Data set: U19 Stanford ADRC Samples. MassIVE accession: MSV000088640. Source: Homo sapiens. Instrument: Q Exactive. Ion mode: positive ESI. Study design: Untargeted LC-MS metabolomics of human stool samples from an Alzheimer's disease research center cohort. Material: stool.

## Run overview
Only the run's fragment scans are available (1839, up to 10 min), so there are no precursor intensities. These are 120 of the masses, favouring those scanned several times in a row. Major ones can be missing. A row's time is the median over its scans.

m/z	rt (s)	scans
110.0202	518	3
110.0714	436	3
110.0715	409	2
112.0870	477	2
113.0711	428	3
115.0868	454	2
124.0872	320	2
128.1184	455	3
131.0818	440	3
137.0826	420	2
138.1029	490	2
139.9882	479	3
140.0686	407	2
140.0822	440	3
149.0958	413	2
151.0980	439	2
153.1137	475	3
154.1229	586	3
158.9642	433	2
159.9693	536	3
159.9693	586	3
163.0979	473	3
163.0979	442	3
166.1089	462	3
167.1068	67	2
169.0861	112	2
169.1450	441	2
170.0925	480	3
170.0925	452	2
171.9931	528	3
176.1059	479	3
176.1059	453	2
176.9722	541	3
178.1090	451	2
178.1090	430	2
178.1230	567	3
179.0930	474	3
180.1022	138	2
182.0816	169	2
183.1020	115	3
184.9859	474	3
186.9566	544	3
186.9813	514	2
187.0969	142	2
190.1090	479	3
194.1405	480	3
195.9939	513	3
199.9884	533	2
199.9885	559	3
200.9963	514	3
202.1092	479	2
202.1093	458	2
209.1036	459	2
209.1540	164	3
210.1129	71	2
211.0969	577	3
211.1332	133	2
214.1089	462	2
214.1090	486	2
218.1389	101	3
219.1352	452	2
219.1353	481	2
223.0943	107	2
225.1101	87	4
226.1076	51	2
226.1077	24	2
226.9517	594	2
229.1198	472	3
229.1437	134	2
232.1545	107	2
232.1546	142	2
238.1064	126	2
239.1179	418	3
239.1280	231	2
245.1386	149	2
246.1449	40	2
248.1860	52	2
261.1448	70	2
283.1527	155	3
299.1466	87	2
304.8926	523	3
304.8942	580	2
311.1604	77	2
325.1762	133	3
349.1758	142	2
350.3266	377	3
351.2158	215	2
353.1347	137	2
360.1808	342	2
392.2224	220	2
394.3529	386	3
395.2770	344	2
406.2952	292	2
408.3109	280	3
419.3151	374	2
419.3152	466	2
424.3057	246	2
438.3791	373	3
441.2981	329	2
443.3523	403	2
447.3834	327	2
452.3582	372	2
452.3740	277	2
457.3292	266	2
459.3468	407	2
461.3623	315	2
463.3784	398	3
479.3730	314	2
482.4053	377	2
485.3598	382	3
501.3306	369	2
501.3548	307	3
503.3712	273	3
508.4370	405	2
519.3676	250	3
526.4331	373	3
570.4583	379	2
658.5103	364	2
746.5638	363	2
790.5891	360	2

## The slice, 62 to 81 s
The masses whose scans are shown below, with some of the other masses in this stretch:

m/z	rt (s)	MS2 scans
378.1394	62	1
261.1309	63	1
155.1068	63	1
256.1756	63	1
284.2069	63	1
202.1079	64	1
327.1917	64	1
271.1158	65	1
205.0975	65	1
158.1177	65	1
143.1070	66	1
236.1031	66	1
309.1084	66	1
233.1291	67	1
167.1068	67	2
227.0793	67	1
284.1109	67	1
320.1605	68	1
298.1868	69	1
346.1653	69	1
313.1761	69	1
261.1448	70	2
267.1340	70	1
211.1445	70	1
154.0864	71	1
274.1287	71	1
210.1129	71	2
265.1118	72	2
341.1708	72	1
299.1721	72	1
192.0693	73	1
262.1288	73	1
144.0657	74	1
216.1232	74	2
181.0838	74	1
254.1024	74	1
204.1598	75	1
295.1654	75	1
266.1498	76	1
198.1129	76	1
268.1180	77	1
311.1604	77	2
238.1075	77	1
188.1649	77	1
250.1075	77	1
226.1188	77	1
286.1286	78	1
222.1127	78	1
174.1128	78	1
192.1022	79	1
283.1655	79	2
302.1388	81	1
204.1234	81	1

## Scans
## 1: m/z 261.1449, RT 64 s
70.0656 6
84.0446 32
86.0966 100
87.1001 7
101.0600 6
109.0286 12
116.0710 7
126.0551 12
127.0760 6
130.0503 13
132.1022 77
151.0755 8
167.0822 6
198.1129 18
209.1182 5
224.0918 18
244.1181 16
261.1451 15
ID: Tentative: gamma-Glutamylleucine (C11H20N2O5, [M+H]+), CC(C)CC(NC(=O)CCC(N)C(=O)O)C(=O)O, or a close isomer. (Organic acids and derivatives / Carboxylic acids and derivatives).
Fragment ions:
- 261.1451 = C11H21N2O5+ precursor
- 244.1181 = C11H18NO5+ (NH3 lost)
- 198.1129 = C10H16NO3+ (CH5NO2 lost)
- 132.1022 = C6H14NO2+ (C5H7NO3 lost)
- 130.0503 = C5H8NO3+ (C6H13NO2 lost)
- 86.0966 = C5H12N+ (C6H9NO5 lost)
- 84.0446 = C4H6NO+ (C7H15NO4 lost)

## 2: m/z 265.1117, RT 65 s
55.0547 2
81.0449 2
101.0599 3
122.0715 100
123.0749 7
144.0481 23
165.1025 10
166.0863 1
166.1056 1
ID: The ion is C12H17N4OS+. Confidence 1.00. Likely class: Diazines.
Fragment ions:
- 165.1025 = C9H13N2O+ (C3H4N2S lost)
- 144.0481 = C6H10NOS+ (C6H7N3 lost)
- 122.0715 = C6H8N3+ (C6H9NOS lost)

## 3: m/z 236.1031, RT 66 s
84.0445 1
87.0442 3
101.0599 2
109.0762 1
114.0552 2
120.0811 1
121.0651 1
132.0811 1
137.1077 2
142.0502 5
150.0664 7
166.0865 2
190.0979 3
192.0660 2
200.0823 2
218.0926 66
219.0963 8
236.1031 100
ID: C11H14N3O3+; most likely C11H13N3O3 as [M+H]+. No structure assigned. Confidence 0.96. Likely class: Carboxylic acids and derivatives.
Fragment ions:
- 236.1031 = C11H14N3O3+ precursor
- 218.0926 = C11H12N3O2+ (H2O lost)
- 190.0979 = C10H12N3O+ (CH2O2 lost)
- 150.0664 = C7H8N3O+ (C4H6O2 lost)
- 142.0502 = C6H8NO3+ (C5H6N2 lost)
- 87.0442 = C4H7O2+ (C7H7N3O lost)
Candidates for C11H13N3O3 [M+H]+, with the chance of each:
- 4-[(2-oxo-1,3-dihydrobenzimidazol-5-yl)amino]butanoic acid, O=C(O)CCCNc1ccc2[nH]c(=O)[nH]c2c1 0.49
- not listed 0.51

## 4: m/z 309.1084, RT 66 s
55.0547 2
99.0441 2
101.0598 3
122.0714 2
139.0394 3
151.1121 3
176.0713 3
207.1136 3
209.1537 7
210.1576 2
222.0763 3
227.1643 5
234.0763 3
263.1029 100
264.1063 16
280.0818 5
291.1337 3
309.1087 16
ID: C14H17N2O6+; most likely C14H16N2O6 as [M+H]+. No structure assigned. Confidence 0.82.
Fragment ions:
- 309.1087 = C14H17N2O6+ precursor
- 280.0818 = C13H14NO6+ (CH3N lost)
- 263.1029 = C13H15N2O4+ (CH2O2 lost)
Candidates for C14H16N2O6 [M+H]+, with the chance of each:
- Indicaxanthin, O=C([O-])C1=CC(=CC=[N+]2CCCC2C(=O)O)CC(C(=O)O)N1 0.42
- not listed 0.58

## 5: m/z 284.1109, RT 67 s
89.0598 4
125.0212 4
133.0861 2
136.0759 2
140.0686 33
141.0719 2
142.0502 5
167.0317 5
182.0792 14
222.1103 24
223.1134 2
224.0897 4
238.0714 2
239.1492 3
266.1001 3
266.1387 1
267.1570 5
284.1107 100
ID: C11H19NNaO6+; most likely C11H19NO6 as [M+Na]+. No structure assigned. Confidence 0.95.
Fragment ions:
- 284.1107 = C11H19NNaO6+ precursor
- 266.1001 = C11H17NNaO5+ (H2O lost)
- 224.0897 = C9H15NNaO4+ (C2H4O2 lost)
- 222.1103 = C10H17NNaO3+ (CH2O3 lost)
- 182.0792 = C7H13NNaO3+ (C4H6O3 lost)
- 167.0317 = C6H8NaO4+ (C5H11NO2 lost)
- 142.0502 = C6H8NO3+ (C5H11NaO3 lost)
- 140.0686 = C5H11NNaO2+ (C6H8O4 lost)
- 136.0759 = C8H10NO+
- 133.0861 = C6H13O3+ (C5H6NNaO3 lost)
- 125.0212 = C4H6NaO3+ (C7H13NO3 lost)
- 89.0598 = C4H9O2+ (C7H10NNaO4 lost)

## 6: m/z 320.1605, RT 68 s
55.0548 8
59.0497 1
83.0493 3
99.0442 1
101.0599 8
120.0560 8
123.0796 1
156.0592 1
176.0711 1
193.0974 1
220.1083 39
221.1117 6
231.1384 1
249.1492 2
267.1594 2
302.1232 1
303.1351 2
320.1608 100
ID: Tentative composition C16H22N3O4+. Confidence 0.60.
Fragment ions:
- 320.1608 = C16H22N3O4+ precursor
- 220.1083 = C11H14N3O2+ (C5H8O2 lost)
- 120.0560 = C6H6N3+
- 101.0599 = C5H9O2+
- 83.0493 = C5H7O+
- 55.0548 = C4H7+

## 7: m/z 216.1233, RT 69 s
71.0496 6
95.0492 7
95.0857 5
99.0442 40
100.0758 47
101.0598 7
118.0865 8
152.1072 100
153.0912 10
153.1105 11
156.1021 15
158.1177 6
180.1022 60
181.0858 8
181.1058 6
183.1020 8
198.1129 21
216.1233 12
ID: The ion is C10H18NO4+. Confidence 1.00.
Fragment ions:
- 216.1233 = C10H18NO4+ precursor
- 198.1129 = C10H16NO3+ (H2O lost)
- 181.0858 = C10H13O3+ (H2O + NH3 lost)
- 180.1022 = C10H14NO2+ (2 H2O lost)
- 158.1177 = C8H16NO2+ (C2H2O2 lost)
- 156.1021 = C8H14NO2+ (C2H4O2 lost)
- 153.0912 = C9H13O2+ (CH5NO2 lost)
- 152.1072 = C9H14NO+ (CH2O2 + H2O lost)
- 118.0865 = C5H12NO2+ (C5H6O2 lost)
- 101.0598 = C5H9O2+ (C5H9NO2 lost)
- 100.0758 = C5H10NO+ (C5H8O3 lost)
- 99.0442 = C5H7O2+ (C5H11NO2 lost)
- 95.0857 = C7H11+ (C3H7NO4 lost)
- 95.0492 = C6H7O+ (C4H11NO3 lost)
- 71.0496 = C4H7O+ (C6H11NO3 lost)

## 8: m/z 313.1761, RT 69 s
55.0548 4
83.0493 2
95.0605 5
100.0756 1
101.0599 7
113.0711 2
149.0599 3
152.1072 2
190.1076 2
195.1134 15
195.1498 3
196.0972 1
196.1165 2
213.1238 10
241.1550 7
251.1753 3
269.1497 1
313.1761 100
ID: Tentative composition C15H25N2O5+. Confidence 0.69.
Fragment ions:
- 313.1761 = C15H25N2O5+ precursor
- 269.1497 = C13H21N2O4+ (C2H4O lost)
- 251.1753 = C14H23N2O2+ (CH2O3 lost)
- 241.1550 = C12H21N2O3+ (C3H4O2 lost)
- 213.1238 = C10H17N2O3+ (C5H8O2 lost)
- 196.0972 = C10H14NO3+ (C5H11NO2 lost)
- 195.1498 = C11H19N2O+ (C4H6O4 lost)
- 195.1134 = C10H15N2O2+ (C5H10O3 lost)
- 190.1076 = C8H16NO4+ (C7H9NO lost)
- 152.1072 = C9H14NO+ (C6H11NO4 lost)
- 149.0599 = C9H9O2+ (C6H16N2O3 lost)
- 113.0711 = C5H9N2O+
- 101.0599 = C5H9O2+
- 100.0756 = C5H10NO+
- 95.0605 = C5H7N2+
- 83.0493 = C5H7O+
- 55.0548 = C4H7+

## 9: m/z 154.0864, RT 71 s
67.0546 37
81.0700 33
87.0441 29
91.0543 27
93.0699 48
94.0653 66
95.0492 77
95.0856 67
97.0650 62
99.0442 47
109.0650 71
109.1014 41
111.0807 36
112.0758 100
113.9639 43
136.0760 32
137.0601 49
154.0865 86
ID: The ion is C8H12NO2+. Confidence 0.99.
Fragment ions:
- 154.0865 = C8H12NO2+ precursor
- 137.0601 = C8H9O2+ (NH3 lost)
- 136.0760 = C8H10NO+ (H2O lost)
- 112.0758 = C6H10NO+ (C2H2O lost)
- 111.0807 = C7H11O+ (HNCO lost)
- 109.0650 = C7H9O+ (CH3NO lost)
- 99.0442 = C5H7O2+ (C3H5N lost)
- 97.0650 = C6H9O+ (C2H3NO lost)
- 95.0856 = C7H11+ (CHNO2 lost)
- 95.0492 = C6H7O+ (C2H5NO lost)
- 94.0653 = C6H8N+ (C2H4O2 lost)
- 93.0699 = C7H9+ (CH3NO2 lost)
- 91.0543 = C7H7+ (CH5NO2 lost)
- 87.0441 = C4H7O2+ (C4H5N lost)
- 81.0700 = C6H9+ (C2H3NO2 lost)
- 67.0546 = C5H7+ (C3H5NO2 lost)

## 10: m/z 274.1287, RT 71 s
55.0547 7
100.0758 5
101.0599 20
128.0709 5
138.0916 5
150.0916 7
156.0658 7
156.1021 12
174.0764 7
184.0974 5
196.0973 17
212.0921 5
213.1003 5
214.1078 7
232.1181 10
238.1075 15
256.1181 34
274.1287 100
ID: The ion is C12H20NO6+. Confidence 0.99.
Fragment ions:
- 274.1287 = C12H20NO6+ precursor
- 256.1181 = C12H18NO5+ (H2O lost)
- 238.1075 = C12H16NO4+ (2 H2O lost)
- 232.1181 = C10H18NO5+ (C2H2O lost)
- 214.1078 = C10H16NO4+ (C2H4O2 lost)
- 213.1003 = C10H15NO4+•
- 212.0921 = C10H14NO4+ (C2H6O2 lost)
- 196.0973 = C10H14NO3+ (C2H6O3 lost)
- 184.0974 = C9H14NO3+ (C3H6O3 lost)
- 174.0764 = C7H12NO4+ (C5H8O2 lost)
- 156.1021 = C8H14NO2+ (C4H6O4 lost)
- 156.0658 = C7H10NO3+ (C5H10O3 lost)
- 150.0916 = C9H12NO+ (C3H8O5 lost)
- 138.0916 = C8H12NO+ (C4H8O5 lost)
- 128.0709 = C6H10NO2+ (C6H10O4 lost)
- 101.0599 = C5H9O2+ (C7H11NO4 lost)
- 100.0758 = C5H10NO+ (C7H10O5 lost)
- 55.0547 = C4H7+

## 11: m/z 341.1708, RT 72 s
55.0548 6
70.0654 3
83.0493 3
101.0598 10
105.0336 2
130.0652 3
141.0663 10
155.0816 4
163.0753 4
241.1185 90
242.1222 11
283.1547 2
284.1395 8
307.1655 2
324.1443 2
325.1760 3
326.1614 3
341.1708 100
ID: Tentative composition C16H25N2O6+. Another ion of the same compound would help confirm this. Confidence 0.58.
Fragment ions:
- 341.1708 = C16H25N2O6+ precursor
- 241.1185 = C11H17N2O4+ (C5H8O2 lost)
- 163.0753 = C10H11O2+ (C6H14N2O4 lost)
- 155.0816 = C7H11N2O2+ (C9H14O4 lost)
- 141.0663 = C6H9N2O2+
- 101.0598 = C5H9O2+
- 55.0548 = C4H7+

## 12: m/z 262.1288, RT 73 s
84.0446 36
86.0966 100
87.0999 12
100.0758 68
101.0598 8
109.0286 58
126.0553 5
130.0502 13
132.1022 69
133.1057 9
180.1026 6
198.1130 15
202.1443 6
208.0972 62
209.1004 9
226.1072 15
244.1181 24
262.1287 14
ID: C11H20NO6+; most likely C11H19NO6 as [M+H]+. No structure assigned. Confidence 0.93.
Fragment ions:
- 262.1287 = C11H20NO6+ precursor
- 244.1181 = C11H18NO5+ (H2O lost)
- 226.1072 = C11H16NO4+ (2 H2O lost)
- 208.0972 = C11H14NO3+ (3 H2O lost)
- 198.1130 = C10H16NO3+ (CH2O2 + H2O lost)
- 180.1026 = C10H14NO2+
- 132.1022 = C6H14NO2+ (C5H6O4 lost)
- 130.0502 = C5H8NO3+ (C6H12O3 lost)
- 126.0553 = C6H8NO2+ (C5H12O4 lost)
- 109.0286 = C6H5O2+
- 101.0598 = C5H9O2+ (C6H11NO4 lost)
- 100.0758 = C5H10NO+ (C6H10O5 lost)
- 86.0966 = C5H12N+ (C6H8O6 lost)
- 84.0446 = C4H6NO+ (C7H14O5 lost)
Candidates for C11H19NO6 [M+H]+, with the chance of each:
- CC(O)(CC(=O)O)CC(=O)NCCCCC(=O)O (in silico) 0.14
- not listed 0.86

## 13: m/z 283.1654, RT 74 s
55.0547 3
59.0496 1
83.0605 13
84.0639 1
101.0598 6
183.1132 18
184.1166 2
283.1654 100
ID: Tentative composition C14H23N2O4+. Confidence 0.62.
Fragment ions:
- 283.1654 = C14H23N2O4+ precursor
- 183.1132 = C9H15N2O2+ (C5H8O2 lost)
- 101.0598 = C5H9O2+ (C9H14N2O2 lost)
- 83.0605 = C4H7N2+
- 55.0547 = C4H7+
Candidates for C14H23N2O4 [M]+, with the chance of each:
- Cc1n(CCCCC(=O)O)cc[n+]1CCCCC(=O)O (in silico) 0.16
- not listed 0.84

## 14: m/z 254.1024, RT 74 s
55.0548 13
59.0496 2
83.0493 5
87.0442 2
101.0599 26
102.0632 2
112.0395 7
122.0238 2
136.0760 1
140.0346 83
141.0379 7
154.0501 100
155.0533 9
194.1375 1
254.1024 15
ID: The ion is C12H16NO5+. Confidence 0.99. Likely class: Pyridines and derivatives.
Fragment ions:
- 254.1024 = C12H16NO5+ precursor
- 154.0501 = C7H8NO3+ (C5H8O2 lost)
- 140.0346 = C6H6NO3+ (C6H10O2 lost)
- 112.0395 = C5H6NO2+ (C7H10O3 lost)
- 101.0599 = C5H9O2+ (C7H7NO3 lost)
- 83.0493 = C5H7O+ (C7H9NO4 lost)
- 55.0548 = C4H7+ (C8H9NO5 lost)

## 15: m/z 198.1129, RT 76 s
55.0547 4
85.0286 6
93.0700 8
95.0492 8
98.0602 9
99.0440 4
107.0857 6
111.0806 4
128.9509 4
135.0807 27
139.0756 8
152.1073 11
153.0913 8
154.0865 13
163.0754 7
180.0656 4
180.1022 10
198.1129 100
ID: The ion is C10H16NO3+. Confidence 0.98.
Fragment ions:
- 198.1129 = C10H16NO3+ precursor
- 180.1022 = C10H14NO2+ (H2O lost)
- 163.0754 = C10H11O2+ (H2O + NH3 lost)
- 154.0865 = C8H12NO2+ (C2H4O lost)
- 153.0913 = C9H13O2+ (CH3NO lost)
- 152.1073 = C9H14NO+ (CH2O2 lost)
- 139.0756 = C8H11O2+ (C2H5NO lost)
- 135.0807 = C9H11O+ (CH5NO2 lost)
- 111.0806 = C7H11O+ (C3H5NO2 lost)
- 107.0857 = C8H11+ (C2H5NO3 lost)
- 99.0440 = C5H7O2+ (C5H9NO lost)
- 98.0602 = C5H8NO+ (C5H8O2 lost)
- 95.0492 = C6H7O+ (C4H9NO2 lost)
- 93.0700 = C7H9+ (C3H7NO3 lost)
- 85.0286 = C4H5O2+ (C6H11NO lost)
- 55.0547 = C4H7+ (C6H9NO3 lost)

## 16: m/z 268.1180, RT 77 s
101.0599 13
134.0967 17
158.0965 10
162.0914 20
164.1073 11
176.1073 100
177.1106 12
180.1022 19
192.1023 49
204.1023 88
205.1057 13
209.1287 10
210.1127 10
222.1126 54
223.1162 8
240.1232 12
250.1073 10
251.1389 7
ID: The ion is C13H18NO5+. Confidence 0.99.
Fragment ions:
- 250.1073 = C13H16NO4+ (H2O lost)
- 240.1232 = C12H18NO4+ (CO lost)
- 222.1126 = C12H16NO3+ (CH2O2 lost)
- 210.1127 = C11H16NO3+ (C2H2O2 lost)
- 204.1023 = C12H14NO2+ (CH2O2 + H2O lost)
- 192.1023 = C11H14NO2+ (C2H4O3 lost)
- 180.1022 = C10H14NO2+ (C3H4O3 lost)
- 176.1073 = C11H14NO+ (C2H4O4 lost)
- 164.1073 = C10H14NO+ (C3H4O4 lost)
- 162.0914 = C10H12NO+ (C3H6O4 lost)
- 158.0965 = C11H12N+ (C2H6O5 lost)
- 134.0967 = C9H12N+ (C4H6O5 lost)
- 101.0599 = C5H9O2+ (C8H9NO3 lost)

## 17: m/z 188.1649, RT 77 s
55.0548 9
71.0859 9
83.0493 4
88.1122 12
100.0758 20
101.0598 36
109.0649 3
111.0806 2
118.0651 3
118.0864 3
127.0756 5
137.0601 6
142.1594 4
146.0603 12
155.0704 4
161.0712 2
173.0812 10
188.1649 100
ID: C10H22NO2+; most likely C10H21NO2 as [M+H]+. No structure assigned. Confidence 0.93.
Fragment ions:
- 188.1649 = C10H22NO2+ precursor
- 142.1594 = C9H20N+ (CH2O2 lost)
- 118.0864 = C5H12NO2+ (C5H10 lost)
- 111.0806 = C7H11O+
- 101.0598 = C5H9O2+ (C5H13N lost)
- 100.0758 = C5H10NO+ (C5H12O lost)
- 88.1122 = C5H14N+ (C5H8O2 lost)
- 83.0493 = C5H7O+
- 71.0859 = C5H11+ (C5H11NO2 lost)
- 55.0548 = C4H7+ (C6H15NO2 lost)

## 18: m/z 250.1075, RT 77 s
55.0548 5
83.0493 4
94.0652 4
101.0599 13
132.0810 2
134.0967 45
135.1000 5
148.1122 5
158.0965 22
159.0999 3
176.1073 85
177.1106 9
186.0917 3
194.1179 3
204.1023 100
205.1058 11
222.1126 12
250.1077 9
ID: The ion is C13H16NO4+. Confidence 1.00.
Fragment ions:
- 250.1077 = C13H16NO4+ precursor
- 222.1126 = C12H16NO3+ (CO lost)
- 204.1023 = C12H14NO2+ (CH2O2 lost)
- 176.1073 = C11H14NO+ (C2H2O3 lost)
- 158.0965 = C11H12N+ (C2H4O4 lost)
- 148.1122 = C10H14N+ (C3H2O4 lost)
- 134.0967 = C9H12N+ (C4H4O4 lost)
- 101.0599 = C5H9O2+ (C8H7NO2 lost)
- 55.0548 = C4H7+ (C9H9NO4 lost)

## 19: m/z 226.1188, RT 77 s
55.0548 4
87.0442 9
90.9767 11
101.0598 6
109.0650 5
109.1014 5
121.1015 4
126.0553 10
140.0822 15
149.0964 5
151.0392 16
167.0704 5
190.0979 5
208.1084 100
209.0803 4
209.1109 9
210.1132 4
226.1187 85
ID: C10H16N3O3+; most likely C10H15N3O3 as [M+H]+. No structure assigned. Confidence 0.92.
Fragment ions:
- 226.1187 = C10H16N3O3+ precursor
- 208.1084 = C10H14N3O2+ (H2O lost)
- 190.0979 = C10H12N3O+ (2 H2O lost)
- 167.0704 = C9H11O3+ (CH5N3 lost)
- 151.0392 = C8H7O3+ (C2H9N3 lost)
- 140.0822 = C6H10N3O+ (C4H6O2 lost)
- 126.0553 = C6H8NO2+ (C4H8N2O lost)
- 121.1015 = C9H13+ (CH3N3O3 lost)
- 109.1014 = C8H13+ (C2H3N3O3 lost)
- 109.0650 = C7H9O+ (C3H7N3O2 lost)
- 101.0598 = C5H9O2+ (C5H7N3O lost)
- 87.0442 = C4H7O2+ (C6H9N3O lost)
- 55.0548 = C4H7+ (C6H9N3O3 lost)

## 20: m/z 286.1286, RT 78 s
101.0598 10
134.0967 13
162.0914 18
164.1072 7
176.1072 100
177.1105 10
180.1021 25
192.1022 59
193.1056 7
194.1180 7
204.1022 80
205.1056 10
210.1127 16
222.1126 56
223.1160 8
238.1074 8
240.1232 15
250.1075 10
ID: C13H20NO6+; most likely C13H19NO6 as [M+H]+. No structure assigned. Confidence 0.96.
Fragment ions:
- 250.1075 = C13H16NO4+ (2 H2O lost)
- 240.1232 = C12H18NO4+ (CH2O2 lost)
- 238.1074 = C12H16NO4+ (CH4O2 lost)
- 222.1126 = C12H16NO3+ (CH2O2 + H2O lost)
- 210.1127 = C11H16NO3+ (C2H4O3 lost)
- 204.1022 = C12H14NO2+
- 194.1180 = C11H16NO2+ (C2H4O4 lost)
- 192.1022 = C11H14NO2+ (C2H6O4 lost)
- 180.1021 = C10H14NO2+ (C3H6O4 lost)
- 176.1072 = C11H14NO+ (C2H6O5 lost)
- 164.1072 = C10H14NO+ (C3H6O5 lost)
- 162.0914 = C10H12NO+ (C3H8O5 lost)
- 134.0967 = C9H12N+ (C4H8O6 lost)
- 101.0598 = C5H9O2+ (C8H11NO4 lost)

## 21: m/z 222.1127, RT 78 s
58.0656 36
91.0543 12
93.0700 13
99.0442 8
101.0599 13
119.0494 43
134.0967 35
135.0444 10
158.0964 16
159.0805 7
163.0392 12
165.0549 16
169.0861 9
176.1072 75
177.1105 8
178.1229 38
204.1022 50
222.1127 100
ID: The ion is C12H16NO3+. Confidence 0.99.
Fragment ions:
- 222.1127 = C12H16NO3+ precursor
- 204.1022 = C12H14NO2+ (H2O lost)
- 178.1229 = C11H16NO+ (CO2 lost)
- 176.1072 = C11H14NO+ (CH2O2 lost)
- 169.0861 = C9H13O3+ (C3H3N lost)
- 165.0549 = C9H9O3+ (C3H7N lost)
- 163.0392 = C9H7O3+ (C3H9N lost)
- 159.0805 = C11H11O+ (CH5NO2 lost)
- 158.0964 = C11H12N+ (CH2O2 + H2O lost)
- 135.0444 = C8H7O2+ (C4H9NO lost)
- 134.0967 = C9H12N+ (C3H4O3 lost)
- 119.0494 = C8H7O+ (C4H9NO2 lost)
- 101.0599 = C5H9O2+ (C7H7NO lost)
- 99.0442 = C5H7O2+ (C7H9NO lost)
- 93.0700 = C7H9+ (C5H7NO3 lost)
- 91.0543 = C7H7+ (C5H9NO3 lost)
- 58.0656 = C3H8N+ (C9H8O3 lost)

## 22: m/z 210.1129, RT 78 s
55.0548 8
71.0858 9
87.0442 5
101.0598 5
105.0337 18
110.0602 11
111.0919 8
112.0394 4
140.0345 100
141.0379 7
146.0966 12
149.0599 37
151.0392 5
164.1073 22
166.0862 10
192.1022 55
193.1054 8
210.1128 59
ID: The ion is C11H16NO3+. Confidence 0.99.
Fragment ions:
- 210.1128 = C11H16NO3+ precursor
- 192.1022 = C11H14NO2+ (H2O lost)
- 166.0862 = C9H12NO2+ (C2H4O lost)
- 164.1073 = C10H14NO+ (CH2O2 lost)
- 151.0392 = C8H7O3+ (C3H9N lost)
- 149.0599 = C9H9O2+ (C2H7NO lost)
- 146.0966 = C10H12N+ (CH2O2 + H2O lost)
- 140.0345 = C6H6NO3+ (C5H10 lost)
- 112.0394 = C5H6NO2+ (C6H10O lost)
- 110.0602 = C6H8NO+ (C5H8O2 lost)
- 105.0337 = C7H5O+ (C4H11NO2 lost)
- 101.0598 = C5H9O2+ (C6H7NO lost)
- 87.0442 = C4H7O2+ (C7H9NO lost)
- 71.0858 = C5H11+ (C6H5NO3 lost)
- 55.0548 = C4H7+ (C7H9NO3 lost)

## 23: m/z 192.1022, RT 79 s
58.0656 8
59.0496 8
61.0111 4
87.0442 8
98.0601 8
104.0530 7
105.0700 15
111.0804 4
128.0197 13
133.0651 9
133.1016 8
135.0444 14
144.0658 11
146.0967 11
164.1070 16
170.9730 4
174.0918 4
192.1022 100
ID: The ion is C11H14NO2+. Confidence 0.99.
Fragment ions:
- 192.1022 = C11H14NO2+ precursor
- 174.0918 = C11H12NO+ (H2O lost)
- 164.1070 = C10H14NO+ (CO lost)
- 146.0967 = C10H12N+ (CH2O2 lost)
- 135.0444 = C8H7O2+ (C3H7N lost)
- 133.1016 = C10H13+ (CHNO2 lost)
- 133.0651 = C9H9O+ (C2H5NO lost)
- 111.0804 = C7H11O+ (C4H3NO lost)
- 105.0700 = C8H9+ (C3H5NO2 lost)
- 98.0601 = C5H8NO+ (C6H6O lost)
- 87.0442 = C4H7O2+ (C7H7N lost)
- 59.0496 = C3H7O+ (C8H7NO lost)
- 58.0656 = C3H8N+ (C8H6O2 lost)

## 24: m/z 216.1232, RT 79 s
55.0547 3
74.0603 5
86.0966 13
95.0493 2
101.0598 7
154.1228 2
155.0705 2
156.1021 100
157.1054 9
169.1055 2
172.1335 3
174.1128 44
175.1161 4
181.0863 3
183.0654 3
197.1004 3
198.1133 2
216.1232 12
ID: The ion is C10H18NO4+. Confidence 1.00.
Fragment ions:
- 216.1232 = C10H18NO4+ precursor
- 174.1128 = C8H16NO3+ (C2H2O lost)
- 156.1021 = C8H14NO2+ (C2H4O2 lost)
- 101.0598 = C5H9O2+ (C5H9NO2 lost)
- 86.0966 = C5H12N+ (C5H6O4 lost)
- 74.0603 = C3H8NO+ (C7H10O3 lost)

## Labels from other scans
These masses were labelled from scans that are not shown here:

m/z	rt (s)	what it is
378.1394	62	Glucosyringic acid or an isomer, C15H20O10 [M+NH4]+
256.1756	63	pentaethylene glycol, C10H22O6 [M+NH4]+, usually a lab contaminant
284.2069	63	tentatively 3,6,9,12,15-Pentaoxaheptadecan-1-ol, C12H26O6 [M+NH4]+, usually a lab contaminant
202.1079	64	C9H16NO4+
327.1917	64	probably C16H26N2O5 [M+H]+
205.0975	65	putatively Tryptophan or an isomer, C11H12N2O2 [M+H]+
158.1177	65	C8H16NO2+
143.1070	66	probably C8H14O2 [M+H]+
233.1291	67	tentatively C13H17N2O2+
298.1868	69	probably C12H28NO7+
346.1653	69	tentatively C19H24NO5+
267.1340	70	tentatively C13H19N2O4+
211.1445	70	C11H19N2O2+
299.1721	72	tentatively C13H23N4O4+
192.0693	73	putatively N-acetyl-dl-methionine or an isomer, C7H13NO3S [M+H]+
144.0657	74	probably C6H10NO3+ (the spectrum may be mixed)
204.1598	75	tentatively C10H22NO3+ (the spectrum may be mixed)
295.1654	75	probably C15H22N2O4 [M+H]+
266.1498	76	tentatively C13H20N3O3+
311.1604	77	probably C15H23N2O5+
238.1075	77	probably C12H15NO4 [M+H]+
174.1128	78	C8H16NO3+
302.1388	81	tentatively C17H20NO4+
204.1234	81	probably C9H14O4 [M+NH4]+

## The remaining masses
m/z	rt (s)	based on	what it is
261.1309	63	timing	probably [M+Na]+ of the molecule that gives 256.1756 (pentaethylene glycol), usually a lab contaminant
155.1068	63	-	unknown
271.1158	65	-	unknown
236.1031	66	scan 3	probably C11H13N3O3 [M+H]+
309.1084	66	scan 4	probably C14H16N2O6 [M+H]+
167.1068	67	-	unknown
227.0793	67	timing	probably [M+Na]+ of the molecule that gives 205.0975 (putatively Tryptophan or an isomer)
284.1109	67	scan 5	probably C11H19NO6 [M+Na]+
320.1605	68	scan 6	tentatively C16H22N3O4+
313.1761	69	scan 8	tentatively C15H25N2O5+
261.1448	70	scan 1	tentatively gamma-Glutamylleucine or an isomer, C11H20N2O5 [M+H]+
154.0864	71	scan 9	C8H12NO2+
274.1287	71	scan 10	C12H20NO6+
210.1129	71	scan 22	C11H16NO3+
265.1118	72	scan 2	C12H17N4OS+
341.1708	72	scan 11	tentatively C16H25N2O6+
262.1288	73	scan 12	probably C11H19NO6 [M+H]+
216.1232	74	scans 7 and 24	C10H18NO4+
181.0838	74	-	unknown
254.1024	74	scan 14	C12H16NO5+
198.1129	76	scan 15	C10H16NO3+
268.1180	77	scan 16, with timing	probably [M+H-H2O]+ of the molecule that gives 286.1286 (C13H19NO6)
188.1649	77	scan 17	probably C10H21NO2 [M+H]+
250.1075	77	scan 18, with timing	probably [M+H-2H2O]+ of the molecule that gives 286.1286 (C13H19NO6)
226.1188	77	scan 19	probably C10H15N3O3 [M+H]+
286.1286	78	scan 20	probably C13H19NO6 [M+H]+
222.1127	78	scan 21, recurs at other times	C12H16NO3+ (perhaps background, or a peak's tail)
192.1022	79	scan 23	C11H14NO2+
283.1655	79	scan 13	tentatively C14H23N2O4+

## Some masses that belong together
- At 63 s, 2 masses probably come from one molecule, pentaethylene glycol (C10H22O6), usually a lab contaminant: 256.1756 [M+NH4]+ and 261.1309 [M+Na]+.
- At 65 s, 2 masses probably come from one molecule, putatively Tryptophan or an isomer (C11H12N2O2): 205.0975 [M+H]+ and 227.0793 [M+Na]+.
- At 78 s, 3 masses probably come from one molecule, C13H19NO6: 286.1286 [M+H]+, 268.1180 [M+H-H2O]+ and 250.1075 [M+H-2H2O]+.